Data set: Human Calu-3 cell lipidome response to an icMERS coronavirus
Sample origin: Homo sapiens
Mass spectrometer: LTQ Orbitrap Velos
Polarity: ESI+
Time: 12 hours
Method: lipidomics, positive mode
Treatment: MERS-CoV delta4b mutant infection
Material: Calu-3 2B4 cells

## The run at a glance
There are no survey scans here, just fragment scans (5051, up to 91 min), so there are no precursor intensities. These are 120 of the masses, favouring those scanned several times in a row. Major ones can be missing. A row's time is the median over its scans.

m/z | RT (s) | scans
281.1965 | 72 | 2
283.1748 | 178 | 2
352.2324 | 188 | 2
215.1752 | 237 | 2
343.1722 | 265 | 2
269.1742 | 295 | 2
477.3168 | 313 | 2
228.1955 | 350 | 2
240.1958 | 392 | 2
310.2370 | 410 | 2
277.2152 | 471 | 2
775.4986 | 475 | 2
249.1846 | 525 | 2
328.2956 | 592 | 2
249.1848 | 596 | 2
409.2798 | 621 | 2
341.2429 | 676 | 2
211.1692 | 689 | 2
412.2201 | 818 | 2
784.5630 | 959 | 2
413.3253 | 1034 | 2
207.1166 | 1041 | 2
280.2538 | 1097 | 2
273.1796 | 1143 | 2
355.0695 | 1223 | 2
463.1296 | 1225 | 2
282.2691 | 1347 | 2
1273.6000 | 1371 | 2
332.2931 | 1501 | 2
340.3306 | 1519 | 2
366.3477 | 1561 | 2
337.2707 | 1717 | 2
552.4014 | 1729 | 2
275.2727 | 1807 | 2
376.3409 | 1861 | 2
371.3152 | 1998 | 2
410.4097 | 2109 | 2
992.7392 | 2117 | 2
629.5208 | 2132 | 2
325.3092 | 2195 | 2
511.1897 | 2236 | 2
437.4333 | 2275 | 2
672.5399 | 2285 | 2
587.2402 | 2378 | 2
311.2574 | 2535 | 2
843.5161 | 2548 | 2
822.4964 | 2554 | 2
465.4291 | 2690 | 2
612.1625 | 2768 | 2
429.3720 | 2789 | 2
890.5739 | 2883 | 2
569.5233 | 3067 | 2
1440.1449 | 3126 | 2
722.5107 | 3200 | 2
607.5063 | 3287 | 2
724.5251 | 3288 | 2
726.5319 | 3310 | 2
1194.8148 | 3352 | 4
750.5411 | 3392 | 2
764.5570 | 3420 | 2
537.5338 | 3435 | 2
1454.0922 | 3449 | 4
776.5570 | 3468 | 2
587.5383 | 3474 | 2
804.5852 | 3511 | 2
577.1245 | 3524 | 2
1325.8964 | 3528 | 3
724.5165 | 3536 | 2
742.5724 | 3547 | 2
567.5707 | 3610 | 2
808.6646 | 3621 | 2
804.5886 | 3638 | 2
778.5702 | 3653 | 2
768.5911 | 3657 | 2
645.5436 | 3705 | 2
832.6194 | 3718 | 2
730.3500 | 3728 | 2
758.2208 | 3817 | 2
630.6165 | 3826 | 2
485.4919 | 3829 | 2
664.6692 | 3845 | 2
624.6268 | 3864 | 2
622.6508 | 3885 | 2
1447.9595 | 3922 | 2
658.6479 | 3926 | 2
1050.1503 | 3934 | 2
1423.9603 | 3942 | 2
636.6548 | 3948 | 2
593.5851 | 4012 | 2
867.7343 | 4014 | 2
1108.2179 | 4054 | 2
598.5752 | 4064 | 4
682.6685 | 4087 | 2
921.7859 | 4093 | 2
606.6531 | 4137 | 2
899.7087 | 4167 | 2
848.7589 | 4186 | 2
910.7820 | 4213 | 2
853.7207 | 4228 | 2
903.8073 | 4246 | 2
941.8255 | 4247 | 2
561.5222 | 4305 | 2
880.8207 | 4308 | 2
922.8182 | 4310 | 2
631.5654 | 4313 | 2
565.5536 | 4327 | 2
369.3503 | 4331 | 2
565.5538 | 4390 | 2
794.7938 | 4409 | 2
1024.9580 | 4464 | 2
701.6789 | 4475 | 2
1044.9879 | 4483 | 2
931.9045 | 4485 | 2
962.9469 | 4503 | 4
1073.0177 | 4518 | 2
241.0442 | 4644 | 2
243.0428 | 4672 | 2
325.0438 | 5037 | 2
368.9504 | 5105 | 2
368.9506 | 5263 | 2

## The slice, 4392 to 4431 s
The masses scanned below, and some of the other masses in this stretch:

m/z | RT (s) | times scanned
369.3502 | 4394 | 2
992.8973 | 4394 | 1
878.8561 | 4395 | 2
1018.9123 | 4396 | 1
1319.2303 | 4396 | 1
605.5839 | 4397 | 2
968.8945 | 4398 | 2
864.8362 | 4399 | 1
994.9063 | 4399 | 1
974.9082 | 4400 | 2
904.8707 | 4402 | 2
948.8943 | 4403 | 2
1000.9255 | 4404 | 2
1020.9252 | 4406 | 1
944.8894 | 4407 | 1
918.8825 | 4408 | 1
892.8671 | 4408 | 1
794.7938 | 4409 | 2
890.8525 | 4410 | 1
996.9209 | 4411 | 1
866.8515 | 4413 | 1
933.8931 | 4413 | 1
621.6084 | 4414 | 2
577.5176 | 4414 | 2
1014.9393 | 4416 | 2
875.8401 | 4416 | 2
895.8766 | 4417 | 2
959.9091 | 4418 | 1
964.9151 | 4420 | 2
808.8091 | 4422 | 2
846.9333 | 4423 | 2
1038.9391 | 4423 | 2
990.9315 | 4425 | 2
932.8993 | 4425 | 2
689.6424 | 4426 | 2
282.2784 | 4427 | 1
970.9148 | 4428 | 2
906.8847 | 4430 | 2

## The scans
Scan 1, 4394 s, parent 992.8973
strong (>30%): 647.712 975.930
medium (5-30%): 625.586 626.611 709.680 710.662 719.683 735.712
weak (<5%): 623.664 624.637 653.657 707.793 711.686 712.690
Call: Ion formula probably C65H118NO5+. This scan alone may not settle the call.

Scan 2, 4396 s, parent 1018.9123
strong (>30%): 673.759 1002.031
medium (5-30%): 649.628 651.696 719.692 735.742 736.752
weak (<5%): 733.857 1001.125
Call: Assigned ions: 719.692 C47H91O4+, 673.759 C48H97+, 649.628 C46H81O+. Ion formula probably C67H120NO5+.

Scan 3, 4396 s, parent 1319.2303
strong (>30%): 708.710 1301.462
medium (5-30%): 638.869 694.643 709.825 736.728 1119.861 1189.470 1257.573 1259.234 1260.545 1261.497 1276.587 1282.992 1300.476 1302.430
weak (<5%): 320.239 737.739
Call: Ion formula probably C90H160NO4+. This ion alone may not settle the call. Some main peaks are unassigned, so the spectrum may be mixed.

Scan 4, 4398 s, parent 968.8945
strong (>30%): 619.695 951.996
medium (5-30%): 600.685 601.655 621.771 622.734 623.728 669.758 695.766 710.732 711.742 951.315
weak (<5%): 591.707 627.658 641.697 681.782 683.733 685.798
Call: Ion formula probably C63H118NO5+. This scan alone may not settle the call.

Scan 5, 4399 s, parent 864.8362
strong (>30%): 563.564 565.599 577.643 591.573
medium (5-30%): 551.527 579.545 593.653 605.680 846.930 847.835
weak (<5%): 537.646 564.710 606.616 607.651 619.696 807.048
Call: Ion formula probably C55H110NO5+. Likely class: Glycerolipids.

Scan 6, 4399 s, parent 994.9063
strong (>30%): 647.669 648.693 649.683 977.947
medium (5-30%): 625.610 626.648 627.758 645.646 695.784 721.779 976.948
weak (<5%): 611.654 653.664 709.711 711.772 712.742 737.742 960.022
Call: Ion formula probably C65H118NO5+. What was isolated is the M+2 isotope of that ion.

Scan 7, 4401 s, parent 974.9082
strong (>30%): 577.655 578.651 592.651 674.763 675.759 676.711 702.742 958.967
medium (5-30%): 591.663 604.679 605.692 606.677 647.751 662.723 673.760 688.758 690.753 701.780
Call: Peaks explained: 690.753 C47H96NO+, 673.760 C48H97+, 604.679 C42H86N+. Ion formula probably C62H120NO6+.

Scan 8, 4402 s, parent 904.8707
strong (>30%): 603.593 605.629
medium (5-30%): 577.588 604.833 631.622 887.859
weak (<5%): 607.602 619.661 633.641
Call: Ion formula probably C58H114NO5+. This scan alone may not settle the call.

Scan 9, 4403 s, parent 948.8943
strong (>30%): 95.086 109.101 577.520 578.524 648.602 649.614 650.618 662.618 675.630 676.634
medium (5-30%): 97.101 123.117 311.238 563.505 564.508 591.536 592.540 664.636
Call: Lipid: TG 57:1 (C60H114O6, [M+NH4]+). Sum composition; the individual chains are not resolved.

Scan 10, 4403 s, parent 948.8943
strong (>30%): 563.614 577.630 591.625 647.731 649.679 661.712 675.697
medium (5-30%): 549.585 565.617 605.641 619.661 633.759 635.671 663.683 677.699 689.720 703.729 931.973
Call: Fragments: 689.720 C47H93O2+, 635.671 C43H87O2+, 577.630 C40H81O+, 563.614 C39H79O+. Ion formula probably C60H118NO6+.

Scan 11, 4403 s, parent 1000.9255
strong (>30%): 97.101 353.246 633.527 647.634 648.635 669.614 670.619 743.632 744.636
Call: Ion formula probably C64H122NO6+. This scan alone may not settle the call.

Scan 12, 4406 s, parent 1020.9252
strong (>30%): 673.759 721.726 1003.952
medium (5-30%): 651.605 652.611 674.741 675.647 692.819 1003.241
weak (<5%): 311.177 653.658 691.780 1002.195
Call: Ion formula probably C67H122NO5+. This scan alone may not settle the call.

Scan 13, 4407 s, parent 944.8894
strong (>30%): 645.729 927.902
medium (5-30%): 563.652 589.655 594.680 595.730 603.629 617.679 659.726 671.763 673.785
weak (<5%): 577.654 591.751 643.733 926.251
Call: Ion formula probably C61H116NO5+. What was isolated is the M+2 isotope of that ion.

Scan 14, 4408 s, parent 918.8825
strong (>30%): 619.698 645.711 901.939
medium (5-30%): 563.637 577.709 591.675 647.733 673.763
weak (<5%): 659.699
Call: Ion formula probably C59H116NO5+. This scan alone may not settle the call.

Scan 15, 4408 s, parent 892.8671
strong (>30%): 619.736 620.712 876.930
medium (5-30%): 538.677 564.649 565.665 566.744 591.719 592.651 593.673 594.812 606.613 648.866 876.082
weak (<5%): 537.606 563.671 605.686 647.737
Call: Ion formula probably C57H114NO5+. This scan alone may not settle the call.

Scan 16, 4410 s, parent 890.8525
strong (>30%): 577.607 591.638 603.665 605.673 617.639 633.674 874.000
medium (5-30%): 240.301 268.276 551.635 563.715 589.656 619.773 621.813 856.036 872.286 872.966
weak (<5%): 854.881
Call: Ion formula probably C57H112NO5+. This scan alone may not settle the call.

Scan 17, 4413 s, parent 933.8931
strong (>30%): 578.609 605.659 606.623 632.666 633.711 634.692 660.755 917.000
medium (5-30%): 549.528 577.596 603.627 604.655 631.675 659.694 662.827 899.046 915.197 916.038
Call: Ion formula probably C59H117N2O5+. This scan alone may not settle the call.

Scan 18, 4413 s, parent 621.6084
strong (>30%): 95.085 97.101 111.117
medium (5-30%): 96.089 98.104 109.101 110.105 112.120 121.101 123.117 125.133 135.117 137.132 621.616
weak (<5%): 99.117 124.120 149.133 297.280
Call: Fragments with one fitting formula: 123.117 C9H15+, 111.117 C8H15+, 109.101 C8H13+, 97.101 C7H13+, 95.085 C7H11+. Candidate ion formulas, none certain: C43H77N2+, score 0.15.

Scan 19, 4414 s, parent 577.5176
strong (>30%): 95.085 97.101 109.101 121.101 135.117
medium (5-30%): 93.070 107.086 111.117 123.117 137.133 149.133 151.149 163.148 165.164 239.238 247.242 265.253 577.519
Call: Fragments: 135.117 C10H15+, 123.117 C9H15+, 121.101 C9H13+, 109.101 C8H13+, 97.101 C7H13+, 95.085 C7H11+. Ion formula C37H69O4+; adduct and structure open. Likely class: Glycerolipids.

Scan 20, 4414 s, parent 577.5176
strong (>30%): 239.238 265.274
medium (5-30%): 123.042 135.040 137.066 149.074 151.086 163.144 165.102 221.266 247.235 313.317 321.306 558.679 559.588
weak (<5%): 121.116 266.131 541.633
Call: Ion formula probably C37H69O4+. This scan alone may not settle the call. Some main peaks are unassigned, so the spectrum may be mixed.

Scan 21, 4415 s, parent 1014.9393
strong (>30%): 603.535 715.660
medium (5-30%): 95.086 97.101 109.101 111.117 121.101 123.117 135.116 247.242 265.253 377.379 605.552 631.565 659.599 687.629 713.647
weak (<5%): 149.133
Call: Fragment formulas: 715.660 C47H87O4+, 603.535 C39H71O4+. triacylglycerol; TG 62:3; C65H120O6; [M+NH4]+.

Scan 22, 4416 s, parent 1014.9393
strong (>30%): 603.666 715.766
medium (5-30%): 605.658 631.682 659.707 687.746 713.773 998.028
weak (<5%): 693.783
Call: Fragments: 659.707 C46H91O+, 605.658 C42H85O+. Ion formula probably C65H124NO6+.

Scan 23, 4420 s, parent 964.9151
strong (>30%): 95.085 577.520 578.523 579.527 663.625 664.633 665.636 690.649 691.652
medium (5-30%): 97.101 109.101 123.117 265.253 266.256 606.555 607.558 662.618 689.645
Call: Ion formula probably C61H120NO6+. What was isolated is the M+2 isotope of that ion.

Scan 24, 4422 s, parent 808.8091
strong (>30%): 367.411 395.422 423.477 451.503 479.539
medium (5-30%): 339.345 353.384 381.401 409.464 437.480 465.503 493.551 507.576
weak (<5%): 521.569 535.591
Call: Ion formula probably C52H106NO4+. This scan alone may not settle the call.

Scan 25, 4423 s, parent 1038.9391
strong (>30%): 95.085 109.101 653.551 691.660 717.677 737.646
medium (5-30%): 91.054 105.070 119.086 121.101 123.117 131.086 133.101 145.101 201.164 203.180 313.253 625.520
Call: Assigned ions: 737.646 C49H85O4+, 717.677 C47H89O4+, 691.660 C45H87O4+, 653.551 C43H73O4+, 109.101 C8H13+, 95.085 C7H11+. C67H124NO6+; most likely C67H120O6 as [M+NH4]+. No structure assigned. Likely class: Glycerolipids.

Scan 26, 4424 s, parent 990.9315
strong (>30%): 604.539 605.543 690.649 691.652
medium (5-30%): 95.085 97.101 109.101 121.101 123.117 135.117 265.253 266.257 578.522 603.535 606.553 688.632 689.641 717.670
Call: Fragments with one fitting formula: 135.117 C10H15+, 121.101 C9H13+, 109.101 C8H13+, 97.101 C7H13+, 95.085 C7H11+.

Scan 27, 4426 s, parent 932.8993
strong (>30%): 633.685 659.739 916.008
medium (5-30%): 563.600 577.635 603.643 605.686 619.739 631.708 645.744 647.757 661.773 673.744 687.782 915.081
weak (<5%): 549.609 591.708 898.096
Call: Ion formula C60H118NO5+; adduct and structure open. This scan alone may not settle the call.

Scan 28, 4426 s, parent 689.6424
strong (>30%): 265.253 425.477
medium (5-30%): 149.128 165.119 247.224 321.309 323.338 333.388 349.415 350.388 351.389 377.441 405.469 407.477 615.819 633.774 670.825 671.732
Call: Ion formula probably C45H85O4+.

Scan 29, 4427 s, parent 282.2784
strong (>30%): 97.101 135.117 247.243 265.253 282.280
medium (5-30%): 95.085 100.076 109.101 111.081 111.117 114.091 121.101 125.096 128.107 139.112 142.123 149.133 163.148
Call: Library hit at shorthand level: FA 18:1 amide | C18H35NO | [M+H]+. The chain is known only by its carbons and double bonds. (fatty acid amide)

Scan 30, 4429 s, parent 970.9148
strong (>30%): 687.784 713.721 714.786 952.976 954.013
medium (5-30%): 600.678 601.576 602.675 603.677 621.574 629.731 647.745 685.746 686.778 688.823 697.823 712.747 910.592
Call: Ion formula probably C63H120NO5+. This scan alone may not settle the call.

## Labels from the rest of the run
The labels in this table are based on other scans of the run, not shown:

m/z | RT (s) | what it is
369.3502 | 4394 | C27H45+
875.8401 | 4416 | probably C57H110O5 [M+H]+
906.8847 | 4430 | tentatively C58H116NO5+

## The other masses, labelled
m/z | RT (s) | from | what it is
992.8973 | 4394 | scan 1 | tentatively C65H118NO5+
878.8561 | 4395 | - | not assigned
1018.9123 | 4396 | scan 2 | tentatively C67H120NO5+
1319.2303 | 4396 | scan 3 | tentatively C90H160NO4+ (the spectrum may be mixed)
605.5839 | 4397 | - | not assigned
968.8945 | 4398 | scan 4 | tentatively C63H118NO5+
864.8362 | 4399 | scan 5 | tentatively C55H110NO5+
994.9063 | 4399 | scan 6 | perhaps an isotope peak of C65H118NO5+
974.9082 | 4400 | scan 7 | tentatively C62H120NO6+
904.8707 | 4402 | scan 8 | tentatively C58H114NO5+
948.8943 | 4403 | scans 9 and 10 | TG 57:1, C60H114O6 [M+NH4]+
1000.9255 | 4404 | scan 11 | tentatively C64H122NO6+
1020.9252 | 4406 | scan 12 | tentatively C67H122NO5+
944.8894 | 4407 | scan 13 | perhaps an isotope peak of C61H116NO5+
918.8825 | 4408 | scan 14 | tentatively C59H116NO5+
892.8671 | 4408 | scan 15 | tentatively C57H114NO5+
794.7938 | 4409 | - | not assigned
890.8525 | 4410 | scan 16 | tentatively C57H112NO5+
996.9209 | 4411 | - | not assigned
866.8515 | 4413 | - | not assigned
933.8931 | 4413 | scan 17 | tentatively C59H117N2O5+
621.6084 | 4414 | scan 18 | not assigned
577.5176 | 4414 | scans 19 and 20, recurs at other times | C37H69O4+ (perhaps background, or a peak's tail)
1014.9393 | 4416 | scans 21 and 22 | TG 62:3, C65H120O6 [M+NH4]+
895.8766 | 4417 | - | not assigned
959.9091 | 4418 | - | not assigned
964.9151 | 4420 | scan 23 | perhaps an isotope peak of C61H120NO6+
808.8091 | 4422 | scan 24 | tentatively C52H106NO4+
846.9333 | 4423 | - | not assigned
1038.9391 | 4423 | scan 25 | probably C67H120O6 [M+NH4]+
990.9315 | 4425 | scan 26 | not assigned
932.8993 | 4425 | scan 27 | probably C60H118NO5+
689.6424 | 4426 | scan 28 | tentatively C45H85O4+
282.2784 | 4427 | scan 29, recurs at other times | putatively FA 18:1 amide, C18H35NO [M+H]+, usually a lab contaminant (perhaps background, or a peak's tail)
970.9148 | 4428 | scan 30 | tentatively C63H120NO5+